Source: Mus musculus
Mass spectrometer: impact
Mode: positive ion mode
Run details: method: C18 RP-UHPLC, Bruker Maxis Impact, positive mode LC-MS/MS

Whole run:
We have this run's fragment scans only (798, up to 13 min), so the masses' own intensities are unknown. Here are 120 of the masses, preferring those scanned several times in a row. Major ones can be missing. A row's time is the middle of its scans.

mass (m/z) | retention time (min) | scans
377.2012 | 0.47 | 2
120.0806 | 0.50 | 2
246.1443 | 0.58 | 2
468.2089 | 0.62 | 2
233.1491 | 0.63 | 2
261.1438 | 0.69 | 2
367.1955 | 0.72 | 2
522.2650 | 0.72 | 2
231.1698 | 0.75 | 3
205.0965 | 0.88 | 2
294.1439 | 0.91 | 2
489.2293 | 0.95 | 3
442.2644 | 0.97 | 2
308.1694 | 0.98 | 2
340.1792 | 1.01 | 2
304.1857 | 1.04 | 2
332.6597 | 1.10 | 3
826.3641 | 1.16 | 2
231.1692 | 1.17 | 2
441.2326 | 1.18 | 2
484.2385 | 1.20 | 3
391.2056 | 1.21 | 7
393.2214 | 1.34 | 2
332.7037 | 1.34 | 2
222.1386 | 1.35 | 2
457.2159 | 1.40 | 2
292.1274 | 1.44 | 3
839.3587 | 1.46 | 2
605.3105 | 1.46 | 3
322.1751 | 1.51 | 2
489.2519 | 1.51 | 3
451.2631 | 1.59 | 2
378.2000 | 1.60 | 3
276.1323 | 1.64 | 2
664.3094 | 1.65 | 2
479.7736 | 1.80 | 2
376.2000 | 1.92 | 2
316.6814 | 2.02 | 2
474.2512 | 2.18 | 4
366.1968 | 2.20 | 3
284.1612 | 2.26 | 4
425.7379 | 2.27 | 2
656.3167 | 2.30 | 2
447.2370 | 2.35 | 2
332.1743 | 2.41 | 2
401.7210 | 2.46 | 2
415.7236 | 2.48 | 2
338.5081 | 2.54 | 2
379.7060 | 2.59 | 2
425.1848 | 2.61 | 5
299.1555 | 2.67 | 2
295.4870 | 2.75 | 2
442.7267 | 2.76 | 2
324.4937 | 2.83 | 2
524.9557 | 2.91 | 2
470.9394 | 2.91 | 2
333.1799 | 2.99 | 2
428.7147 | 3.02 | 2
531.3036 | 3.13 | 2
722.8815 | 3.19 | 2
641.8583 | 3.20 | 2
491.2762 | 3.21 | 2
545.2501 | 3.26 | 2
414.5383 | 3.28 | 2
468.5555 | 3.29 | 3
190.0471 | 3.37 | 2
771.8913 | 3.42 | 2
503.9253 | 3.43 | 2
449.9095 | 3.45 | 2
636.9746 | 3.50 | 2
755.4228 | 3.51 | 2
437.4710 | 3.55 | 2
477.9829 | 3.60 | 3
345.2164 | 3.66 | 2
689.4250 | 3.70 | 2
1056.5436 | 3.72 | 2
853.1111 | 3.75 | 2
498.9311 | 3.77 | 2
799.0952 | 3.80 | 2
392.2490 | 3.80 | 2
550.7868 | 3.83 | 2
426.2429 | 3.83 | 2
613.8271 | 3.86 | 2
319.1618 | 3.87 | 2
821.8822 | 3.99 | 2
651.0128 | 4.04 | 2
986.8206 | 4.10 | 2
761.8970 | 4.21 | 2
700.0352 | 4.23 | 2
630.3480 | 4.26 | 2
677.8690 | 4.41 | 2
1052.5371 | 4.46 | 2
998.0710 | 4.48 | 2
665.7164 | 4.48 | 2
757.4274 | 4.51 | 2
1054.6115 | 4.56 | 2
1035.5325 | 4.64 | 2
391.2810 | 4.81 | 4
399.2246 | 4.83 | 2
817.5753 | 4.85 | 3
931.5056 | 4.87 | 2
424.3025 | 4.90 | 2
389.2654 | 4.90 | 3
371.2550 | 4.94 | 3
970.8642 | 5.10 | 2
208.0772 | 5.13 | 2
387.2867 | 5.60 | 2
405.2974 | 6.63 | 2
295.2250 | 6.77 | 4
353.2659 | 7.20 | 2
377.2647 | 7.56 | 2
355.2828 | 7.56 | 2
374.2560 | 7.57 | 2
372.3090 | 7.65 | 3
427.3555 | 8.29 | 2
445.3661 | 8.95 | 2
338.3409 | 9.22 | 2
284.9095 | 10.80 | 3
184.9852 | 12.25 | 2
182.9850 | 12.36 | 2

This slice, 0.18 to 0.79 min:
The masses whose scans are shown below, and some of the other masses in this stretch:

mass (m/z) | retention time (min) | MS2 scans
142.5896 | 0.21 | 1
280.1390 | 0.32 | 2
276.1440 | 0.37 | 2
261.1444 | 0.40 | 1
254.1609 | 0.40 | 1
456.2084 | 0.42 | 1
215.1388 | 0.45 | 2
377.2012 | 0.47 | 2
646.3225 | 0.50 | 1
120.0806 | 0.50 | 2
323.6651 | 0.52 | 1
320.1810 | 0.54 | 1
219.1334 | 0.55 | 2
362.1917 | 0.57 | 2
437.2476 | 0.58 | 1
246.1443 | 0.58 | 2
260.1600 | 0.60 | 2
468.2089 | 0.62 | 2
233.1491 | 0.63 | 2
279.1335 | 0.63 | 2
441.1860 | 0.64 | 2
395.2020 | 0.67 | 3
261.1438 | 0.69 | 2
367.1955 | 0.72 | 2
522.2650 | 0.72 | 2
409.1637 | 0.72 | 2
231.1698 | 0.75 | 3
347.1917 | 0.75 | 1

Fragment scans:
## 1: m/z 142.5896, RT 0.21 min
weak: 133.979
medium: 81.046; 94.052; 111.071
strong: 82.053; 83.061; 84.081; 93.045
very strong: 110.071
Formula: undetermined. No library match.

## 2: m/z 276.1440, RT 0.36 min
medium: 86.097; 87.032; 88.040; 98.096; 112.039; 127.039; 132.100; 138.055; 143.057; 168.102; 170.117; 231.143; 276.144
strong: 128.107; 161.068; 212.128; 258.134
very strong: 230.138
The ion is C12H22NO6+. Likely class: Carboxylic acids and derivatives.
Assigned peaks:
86.097: C5H12N+
88.040: C3H6NO2+
98.096: C6H12N+
112.039: C5H6NO2+
127.039: C6H7O3+
128.107: C7H14NO+
132.100: C6H14NO2+
138.055: C7H8NO2+
168.102: C9H14NO2+
170.117: C9H16NO2+
212.128: C11H18NO3+ (CH2O2 + H2O lost)
230.138: C11H20NO4+ (CH2O2 lost)
258.134: C12H20NO5+ (H2O lost)
276.144: C12H22NO6+ precursor

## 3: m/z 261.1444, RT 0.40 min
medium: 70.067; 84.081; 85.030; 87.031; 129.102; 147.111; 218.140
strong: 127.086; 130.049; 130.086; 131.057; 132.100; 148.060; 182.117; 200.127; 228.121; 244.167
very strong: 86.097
Likely formula C11H20N2O5 ([M+H]+, ion C11H21N2O5+). Likely class: Carboxylic acids and derivatives.
Assigned peaks:
84.081: C5H10N+
86.097: C5H12N+
127.086: C6H11N2O+
129.102: C6H13N2O+
130.049: C5H8NO3+
130.086: C6H12NO2+
132.100: C6H14NO2+
147.111: C6H15N2O2+
148.060: C5H10NO4+
182.117: C10H16NO2+ (CH5NO3 lost)
200.127: C10H18NO3+ (CH3NO2 lost)

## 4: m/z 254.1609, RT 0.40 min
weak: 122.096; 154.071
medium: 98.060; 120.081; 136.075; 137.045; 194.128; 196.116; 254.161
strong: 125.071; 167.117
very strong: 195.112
Tentatively Verpacamide A, NC(N)=NCCCC1NC(=O)C2CCCN2C1=O or a related isomer (C11H19N5O2, [M+H]+). Likely class: Carboxylic acids and derivatives.
Assigned peaks:
98.060: C5H8NO+
120.081: C8H10N+
125.071: C6H9N2O+
136.075: C8H10NO+
137.045: C5H5N4O+
167.117: C9H15N2O+ (C2H5N3O lost)
194.128: C10H16N3O+ (CH4N2O lost)
195.112: C10H15N2O2+ (CH5N3 lost)
254.161: C11H20N5O2+ precursor

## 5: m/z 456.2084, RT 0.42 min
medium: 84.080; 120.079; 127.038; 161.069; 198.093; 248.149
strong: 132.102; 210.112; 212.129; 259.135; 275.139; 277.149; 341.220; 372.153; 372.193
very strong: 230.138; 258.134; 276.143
Likely formula C18H33NO12 ([M+H]+, ion C18H34NO12+).
Assigned peaks:
84.080: C5H10N+
120.079: C8H10N+
127.038: C6H7O3+
132.102: C6H14NO2+
210.112: C11H16NO3+
212.129: C11H18NO3+
230.138: C11H20NO4+
248.149: C11H22NO5+
258.134: C12H20NO5+
276.143: C12H22NO6+
Structure candidates for C18H33NO12 [M+H]+, most likely first:
CC(C)CC(NCC1(O)OCC(O)C(OC2OC(CO)C(O)C(O)C2O)C1O)C(=O)O, p=22%
CC(C)CC(NCC1(O)OC(CO)C(OC2OC(CO)C(O)C(O)C2O)C1O)C(=O)O, p=13%
other, p=65%

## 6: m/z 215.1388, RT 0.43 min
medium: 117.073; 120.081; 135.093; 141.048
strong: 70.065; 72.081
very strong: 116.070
The ion is C10H19N2O3+. Likely class: Carboxylic acids and derivatives. Possibly formed in the source.
Assigned peaks:
70.065: C4H8N+
72.081: C4H10N+
116.070: C5H10NO2+ (C5H9NO lost)
120.081: C8H10N+

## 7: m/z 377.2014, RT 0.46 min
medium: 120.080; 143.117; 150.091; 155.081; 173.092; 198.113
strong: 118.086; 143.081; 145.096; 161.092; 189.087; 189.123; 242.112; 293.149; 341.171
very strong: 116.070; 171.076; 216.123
Tentative composition C15H29N4O7+.
Assigned peaks:
116.070: C5H10NO2+
118.086: C5H12NO2+
120.080: C8H10N+
143.081: C6H11N2O2+
143.117: C7H15N2O+
145.096: C6H13N2O2+
150.091: C9H12NO+
155.081: C7H11N2O2+
161.092: C6H13N2O3+
171.076: C7H11N2O3+
173.092: C7H13N2O3+
189.087: C7H13N2O4+
189.123: C8H17N2O3+
216.123: C10H18NO4+
242.112: C10H16N3O4+
Structure candidates for C15H28N4O7 [M+H]+, most likely first:
CC(NC(=O)C(NC(=O)C(N)CO)C(C)O)C(=O)NC(C(=O)O)C(C)C (in silico), p=15%
other, p=85%

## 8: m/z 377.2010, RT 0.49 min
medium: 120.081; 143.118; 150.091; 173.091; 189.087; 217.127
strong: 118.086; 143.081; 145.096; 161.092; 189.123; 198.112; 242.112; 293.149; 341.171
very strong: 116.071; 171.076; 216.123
Tentative composition C15H29N4O7+.
Assigned peaks:
116.071: C5H10NO2+
118.086: C5H12NO2+
120.081: C8H10N+
143.081: C6H11N2O2+
143.118: C7H15N2O+
145.096: C6H13N2O2+
150.091: C9H12NO+
161.092: C6H13N2O3+
171.076: C7H11N2O3+
173.091: C7H13N2O3+
189.087: C7H13N2O4+
189.123: C8H17N2O3+
198.112: C10H16NO3+
216.123: C10H18NO4+
242.112: C10H16N3O4+
Structure candidates for C15H28N4O7 [M+H]+, most likely first:
CC(NC(=O)C(NC(=O)C(N)CO)C(C)O)C(=O)NC(C(=O)O)C(C)C (in silico), p=15%
other, p=85%

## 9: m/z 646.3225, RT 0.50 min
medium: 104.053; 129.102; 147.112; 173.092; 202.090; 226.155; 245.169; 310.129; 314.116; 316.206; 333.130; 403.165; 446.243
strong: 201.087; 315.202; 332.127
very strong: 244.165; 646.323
Likely CSCCC(NC(=O)C(C)NC(=O)C(N)CCC(=O)O)C(=O)NC(C)C(=O)N1CCCC1C(=O)NC(CCCCN)C(=O)O or a close isomer (C27H47N7O9S, [M+H]+).
Assigned peaks:
104.053: C4H10NS+
129.102: C6H13N2O+
147.112: C6H15N2O2+
173.092: C7H13N2O3+
244.165: C11H22N3O3+
646.323: C27H48N7O9S+ precursor

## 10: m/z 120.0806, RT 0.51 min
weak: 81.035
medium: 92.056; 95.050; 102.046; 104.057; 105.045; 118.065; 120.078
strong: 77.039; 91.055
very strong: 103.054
The ion is C8H10N+.
Assigned peaks:
77.039: C6H5+ (C2H5N lost)
91.055: C7H7+ (CH3N lost)
103.054: C8H7+ (NH3 lost)

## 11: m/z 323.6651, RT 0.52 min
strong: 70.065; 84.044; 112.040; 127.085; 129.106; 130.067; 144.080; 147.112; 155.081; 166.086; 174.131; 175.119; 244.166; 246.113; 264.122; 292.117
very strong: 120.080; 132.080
Small ions: 120.080 C8H10N+, 112.040 C5H6NO2+, 84.044 C4H6NO+, 70.065 C4H8N+. Commonly read as 120.080 (phenylalanine immonium), 84.044 (glutamate or glutamine fragment), 70.065 (proline immonium), though other structures fit. Formula: undetermined. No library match.

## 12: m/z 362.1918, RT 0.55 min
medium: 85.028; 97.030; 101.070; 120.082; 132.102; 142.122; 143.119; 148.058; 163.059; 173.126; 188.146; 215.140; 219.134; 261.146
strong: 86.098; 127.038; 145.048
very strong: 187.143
Likely formula C15H27N3O7 ([M+H]+, ion C15H28N3O7+). This scan alone may not settle the call.
Assigned peaks:
85.028: C4H5O2+
101.070: C4H9N2O+
120.082: C8H10N+
127.038: C6H7O3+
132.102: C6H14NO2+
142.122: C8H16NO+
145.048: C6H9O4+
148.058: C5H10NO4+
163.059: C6H11O5+
173.126: C8H17N2O2+
187.143: C9H19N2O2+
215.140: C10H19N2O3+
219.134: C9H19N2O4+

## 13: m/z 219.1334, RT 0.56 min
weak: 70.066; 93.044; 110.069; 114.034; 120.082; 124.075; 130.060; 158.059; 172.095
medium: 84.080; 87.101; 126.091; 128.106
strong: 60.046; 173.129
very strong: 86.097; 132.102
The ion is C9H19N2O4+. Likely class: Carboxylic acids and derivatives.
Assigned peaks:
84.080: C5H10N+
86.097: C5H12N+
126.091: C7H12NO+ (C2H7NO3 lost)
128.106: C7H14NO+ (C2H5NO3 lost)
132.102: C6H14NO2+ (C3H5NO2 lost)

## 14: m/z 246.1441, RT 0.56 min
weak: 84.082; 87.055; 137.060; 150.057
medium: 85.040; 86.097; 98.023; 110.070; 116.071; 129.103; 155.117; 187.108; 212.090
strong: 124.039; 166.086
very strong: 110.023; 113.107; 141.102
Tentatively Asn-Leu, CC(C)CC(NC(=O)C(N)CC(N)=O)C(=O)O or a related isomer (C10H19N3O4, [M+H]+). Likely class: Carboxylic acids and derivatives.
Assigned peaks:
85.040: C3H5N2O+
86.097: C5H12N+
98.023: C4H4NO2+
110.023: C5H4NO2+
110.070: C5H8N3+
113.107: C6H13N2+
116.071: C5H10NO2+
124.039: C6H6NO2+
129.103: C6H13N2O+
141.102: C7H13N2O+
155.117: C8H15N2O+ (C2H5NO3 lost)
166.086: C9H12NO2+
187.108: C8H15N2O3+ (C2H5NO lost)

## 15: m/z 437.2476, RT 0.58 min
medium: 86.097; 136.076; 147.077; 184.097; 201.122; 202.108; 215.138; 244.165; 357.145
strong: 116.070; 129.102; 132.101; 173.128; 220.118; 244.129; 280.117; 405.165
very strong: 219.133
Small ions: 116.070 C5H10NO2+, 86.097 C5H12N+. Formula: undetermined. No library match.

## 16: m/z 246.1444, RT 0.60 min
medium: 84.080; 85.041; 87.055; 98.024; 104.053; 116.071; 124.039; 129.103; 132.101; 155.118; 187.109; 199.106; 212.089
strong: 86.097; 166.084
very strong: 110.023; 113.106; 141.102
Tentatively Asn-Leu, CC(C)CC(NC(=O)C(N)CC(N)=O)C(=O)O or a related isomer (C10H19N3O4, [M+H]+). Likely class: Carboxylic acids and derivatives.
Assigned peaks:
84.080: C5H10N+
86.097: C5H12N+
87.055: C3H7N2O+
98.024: C4H4NO2+
110.023: C5H4NO2+
113.106: C6H13N2+
116.071: C5H10NO2+
124.039: C6H6NO2+
129.103: C6H13N2O+
132.101: C6H14NO2+
141.102: C7H13N2O+
155.118: C8H15N2O+ (C2H5NO3 lost)
166.084: C9H12NO2+
199.106: C9H15N2O3+ (CH5NO lost)

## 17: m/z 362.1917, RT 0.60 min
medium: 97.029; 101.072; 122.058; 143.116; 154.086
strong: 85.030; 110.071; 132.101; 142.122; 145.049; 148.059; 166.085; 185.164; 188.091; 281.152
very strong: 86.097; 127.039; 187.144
Likely formula C15H27N3O7 ([M+H]+, ion C15H28N3O7+). Likely class: Polypeptides. This scan alone may not settle the call.
Assigned peaks:
86.097: C5H12N+
97.029: C5H5O2+
110.071: C5H8N3+
122.058: C7H8NO+
127.039: C6H7O3+
132.101: C6H14NO2+
142.122: C8H16NO+
143.116: C7H15N2O+
145.049: C6H9O4+
148.059: C5H10NO4+
154.086: C8H12NO2+
166.085: C9H12NO2+
185.164: C10H21N2O+
187.144: C9H19N2O2+
188.091: C8H14NO4+

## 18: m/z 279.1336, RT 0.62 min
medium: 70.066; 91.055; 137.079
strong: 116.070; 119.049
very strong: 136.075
C14H18N2O4, seen as [M+H]+. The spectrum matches tyrosyl-proline, NC(Cc1ccc(O)cc1)C(=O)N1CCCC1C(=O)O (MSI level 2). (Carboxylic acids and derivatives).
Assigned peaks:
70.066: C4H8N+ pyrrolinium (proline/pyrrolidine immonium)
91.055: C7H7+ benzyl/tropylium
116.070: C5H10NO2+ from *N1CCCC1C(=O)O
119.049: C8H7O+
136.075: C8H10NO+ tyrosine immonium

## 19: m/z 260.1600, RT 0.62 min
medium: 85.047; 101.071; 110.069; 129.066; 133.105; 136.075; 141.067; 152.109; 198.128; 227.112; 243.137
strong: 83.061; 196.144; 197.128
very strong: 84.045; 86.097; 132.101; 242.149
Tentatively Gln-Leu, CC(C)CC(NC(=O)C(N)CCC(N)=O)C(=O)O or a related isomer (C11H21N3O4, [M+H]+). Likely class: Carboxylic acids and derivatives.
Assigned peaks:
83.061: C4H7N2+
84.045: C4H6NO+
86.097: C5H12N+
101.071: C4H9N2O+
110.069: C5H8N3+
129.066: C5H9N2O2+
132.101: C6H14NO2+
136.075: C8H10NO+
196.144: C10H18N3O+ (CH2O2 + H2O lost)
197.128: C10H17N2O2+ (CH5NO2 lost)
242.149: C11H20N3O3+ (H2O lost)

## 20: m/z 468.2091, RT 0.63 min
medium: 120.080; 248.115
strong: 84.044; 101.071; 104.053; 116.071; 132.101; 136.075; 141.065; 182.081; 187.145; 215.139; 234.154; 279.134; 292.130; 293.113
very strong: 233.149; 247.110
Likely formula C20H29N5O8 ([M+H]+, ion C20H30N5O8+). Likely class: Polypeptides. This scan alone may not settle the call.
Assigned peaks:
84.044: C4H6NO+
101.071: C4H9N2O+
116.071: C5H10NO2+
120.080: C8H10N+
132.101: C6H14NO2+
136.075: C8H10NO+
141.065: C6H9N2O2+
182.081: C9H12NO3+
187.145: C9H19N2O2+
215.139: C10H19N2O3+
233.149: C10H21N2O4+
Structure candidates for C20H29N5O8 [M+H]+, most likely first:
CC(O)C(NC(=O)CN)C(=O)NC(CCC(N)=O)C(=O)NC(Cc1ccc(O)cc1)C(=O)O (in silico), p=16%
other, p=84%

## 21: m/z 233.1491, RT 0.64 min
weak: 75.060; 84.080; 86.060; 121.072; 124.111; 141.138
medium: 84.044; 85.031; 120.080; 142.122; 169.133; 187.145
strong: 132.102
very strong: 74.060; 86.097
[M+H]+ of C10H20N2O4. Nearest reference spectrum Threonylleucine, CC(C)CC(NC(=O)C(N)C(C)O)C(=O)O; the fit is partial, so an isomer is as likely. The isomer Thr-Ile (CCC(C)C(NC(=O)C(N)C(C)O)C(=O)O) fits about as well. Class: Carboxylic acids and derivatives.
Assigned peaks:
74.060: C3H8NO+
84.044: C4H6NO+
84.080: C5H10N+
86.097: C5H12N+
132.102: C6H14NO2+
142.122: C8H16NO+ (C2H5NO3 lost)
169.133: C9H17N2O+ (CH2O2 + H2O lost)

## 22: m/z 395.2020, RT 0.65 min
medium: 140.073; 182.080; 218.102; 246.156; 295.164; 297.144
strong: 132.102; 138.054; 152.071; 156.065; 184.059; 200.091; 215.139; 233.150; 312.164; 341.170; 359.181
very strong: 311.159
Likely formula C16H30N2O9 ([M+H]+, ion C16H31N2O9+).
Assigned peaks:
132.102: C6H14NO2+
138.054: C7H8NO2+
152.071: C8H10NO2+
156.065: C7H10NO3+
182.080: C9H12NO3+
184.059: C8H10NO4+
200.091: C9H14NO4+
215.139: C10H19N2O3+
218.102: C9H16NO5+
295.164: C15H23N2O4+
297.144: C14H21N2O5+
311.159: C15H23N2O5+
341.170: C16H25N2O6+ (3 H2O lost)
359.181: C16H27N2O7+ (2 H2O lost)

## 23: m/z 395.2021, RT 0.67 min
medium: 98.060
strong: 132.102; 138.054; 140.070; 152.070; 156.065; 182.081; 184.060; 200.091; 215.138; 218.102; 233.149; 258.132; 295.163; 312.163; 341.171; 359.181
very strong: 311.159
Likely formula C16H30N2O9 ([M+H]+, ion C16H31N2O9+). Likely class: Carboxylic acids and derivatives.
Assigned peaks:
98.060: C5H8NO+
132.102: C6H14NO2+
138.054: C7H8NO2+
140.070: C7H10NO2+
152.070: C8H10NO2+
156.065: C7H10NO3+
182.081: C9H12NO3+
184.060: C8H10NO4+
200.091: C9H14NO4+
215.138: C10H19N2O3+
218.102: C9H16NO5+
233.149: C10H21N2O4+
258.132: C12H20NO5+
295.163: C15H23N2O4+
311.159: C15H23N2O5+
341.171: C16H25N2O6+ (3 H2O lost)
359.181: C16H27N2O7+ (2 H2O lost)

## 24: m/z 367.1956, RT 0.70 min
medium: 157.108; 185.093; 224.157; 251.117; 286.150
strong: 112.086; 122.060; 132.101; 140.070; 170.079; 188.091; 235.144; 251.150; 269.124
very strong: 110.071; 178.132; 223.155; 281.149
Tentative composition C15H28N4NaO5+. This ion alone may not settle the call.
Assigned peaks:
110.071: C5H8N3+
112.086: C5H10N3+
122.060: C7H8NO+
132.101: C6H14NO2+
140.070: C7H10NO2+
157.108: C6H13N4O+
178.132: C10H16N3+
188.091: C8H14NO4+
235.144: C13H19N2O2+
251.150: C12H19N4O2+
281.149: C14H21N2O4+

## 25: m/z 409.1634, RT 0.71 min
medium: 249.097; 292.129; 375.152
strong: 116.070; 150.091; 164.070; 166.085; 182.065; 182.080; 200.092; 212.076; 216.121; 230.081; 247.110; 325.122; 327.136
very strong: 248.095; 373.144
Neutral losses: 2 H2O to 373.144, C6H10O5 to 247.110. Small ions: 116.070 C5H10NO2+. Ranked ion formulas (unconfirmed): C16H29N2O8S+ 0.15. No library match.

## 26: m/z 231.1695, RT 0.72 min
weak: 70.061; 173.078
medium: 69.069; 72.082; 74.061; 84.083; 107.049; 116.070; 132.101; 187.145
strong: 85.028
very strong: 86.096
The ion is C11H23N2O3+. Likely class: Carboxylic acids and derivatives.
Assigned peaks:
69.069: C5H9+
74.061: C3H8NO+
85.028: C4H5O2+
86.096: C5H12N+
107.049: C7H7O+
116.070: C5H10NO2+
132.101: C6H14NO2+ (C5H9NO lost)

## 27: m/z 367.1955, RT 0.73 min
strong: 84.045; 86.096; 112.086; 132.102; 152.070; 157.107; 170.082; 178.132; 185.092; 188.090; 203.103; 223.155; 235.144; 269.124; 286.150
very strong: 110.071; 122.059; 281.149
Small ions: 86.096 C5H12N+, 84.045 C4H6NO+. Commonly read as 86.096 (leucine or isoleucine immonium), 84.045 (glutamate or glutamine fragment), though other structures fit. Ranked ion formulas (unconfirmed): C17H27N4O5+ 0.08. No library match.

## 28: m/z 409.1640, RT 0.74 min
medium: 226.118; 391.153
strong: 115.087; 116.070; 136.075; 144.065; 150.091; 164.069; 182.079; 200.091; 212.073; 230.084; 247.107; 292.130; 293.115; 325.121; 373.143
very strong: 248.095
Neutral losses: H2O to 391.153, 2 H2O to 373.143. Small ions: 116.070 C5H10NO2+, 115.087 C5H11N2O+. Ranked ion formulas (unconfirmed): C16H29N2O8S+ 0.09. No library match.

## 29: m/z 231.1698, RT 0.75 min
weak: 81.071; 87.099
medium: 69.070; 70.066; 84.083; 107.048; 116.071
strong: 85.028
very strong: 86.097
Tentatively ValylIsoleucine, CCC(C)C(NC(=O)C(N)C(C)C)C(=O)O or a related isomer (C11H22N2O3, [M+H]+).
Assigned peaks:
69.070: C5H9+
70.066: C4H8N+
85.028: C4H5O2+
86.097: C5H12N+
107.048: C7H7O+
116.071: C5H10NO2+

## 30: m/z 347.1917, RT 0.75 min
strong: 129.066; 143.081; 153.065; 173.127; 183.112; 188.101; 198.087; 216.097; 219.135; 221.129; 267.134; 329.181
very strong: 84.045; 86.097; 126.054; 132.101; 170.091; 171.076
Likely formula C14H26N4O6 ([M+H]+, ion C14H27N4O6+).
Assigned peaks:
84.045: C4H6NO+
86.097: C5H12N+
126.054: C6H8NO2+
129.066: C5H9N2O2+
132.101: C6H14NO2+
143.081: C6H11N2O2+
153.065: C7H9N2O2+
170.091: C7H12N3O2+
171.076: C7H11N2O3+
173.127: C8H17N2O2+
183.112: C9H15N2O2+
188.101: C7H14N3O3+
198.087: C8H12N3O3+
216.097: C8H14N3O4+
267.134: C13H19N2O4+
329.181: C14H25N4O5+ (H2O lost)

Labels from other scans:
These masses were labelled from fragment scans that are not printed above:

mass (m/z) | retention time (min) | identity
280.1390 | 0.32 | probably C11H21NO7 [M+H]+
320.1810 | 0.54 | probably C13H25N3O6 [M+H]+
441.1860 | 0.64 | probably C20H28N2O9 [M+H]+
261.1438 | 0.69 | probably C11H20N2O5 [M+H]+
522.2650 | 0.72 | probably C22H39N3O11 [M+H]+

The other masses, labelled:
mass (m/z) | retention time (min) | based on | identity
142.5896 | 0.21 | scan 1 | no label
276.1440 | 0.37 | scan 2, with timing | C12H22NO6+, though it may just be [M+Na]+ of the molecule that gives 254.1609 (tentatively Verpacamide A or an isomer)
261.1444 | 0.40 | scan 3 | probably C11H20N2O5 [M+H]+
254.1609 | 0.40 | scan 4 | tentatively Verpacamide A or an isomer, C11H19N5O2 [M+H]+
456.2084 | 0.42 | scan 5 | probably C18H33NO12 [M+H]+
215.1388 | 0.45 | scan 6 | C10H19N2O3+
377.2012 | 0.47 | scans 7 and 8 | tentatively C15H29N4O7+
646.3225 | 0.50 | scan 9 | likely CSCCC(NC(=O)C(C)NC(=O)C(N)CCC(=O)O)C(=O)NC(C)C(=O)N1CCCC1C(=O)NC(CCCCN)C(=O)O or an isomer, C27H47N7O9S [M+H]+
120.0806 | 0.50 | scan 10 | C8H10N+
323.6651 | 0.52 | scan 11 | no label
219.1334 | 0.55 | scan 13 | C9H19N2O4+
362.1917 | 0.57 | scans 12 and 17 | probably C15H27N3O7 [M+H]+
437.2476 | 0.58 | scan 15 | no label
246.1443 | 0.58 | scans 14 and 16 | tentatively Asn-Leu or an isomer, C10H19N3O4 [M+H]+
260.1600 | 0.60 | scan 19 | tentatively Gln-Leu or an isomer, C11H21N3O4 [M+H]+
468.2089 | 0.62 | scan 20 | probably C20H29N5O8 [M+H]+
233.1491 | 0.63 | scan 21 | tentatively Threonylleucine or an isomer, C10H20N2O4 [M+H]+
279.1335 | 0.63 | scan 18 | putatively tyrosyl-proline, C14H18N2O4 [M+H]+
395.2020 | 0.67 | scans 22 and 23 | probably C16H30N2O9 [M+H]+
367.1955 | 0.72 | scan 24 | tentatively C15H28N4NaO5+
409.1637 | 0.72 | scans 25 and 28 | no label
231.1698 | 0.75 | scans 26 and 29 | tentatively ValylIsoleucine or an isomer, C11H22N2O3 [M+H]+
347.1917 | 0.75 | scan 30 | probably C14H26N4O6 [M+H]+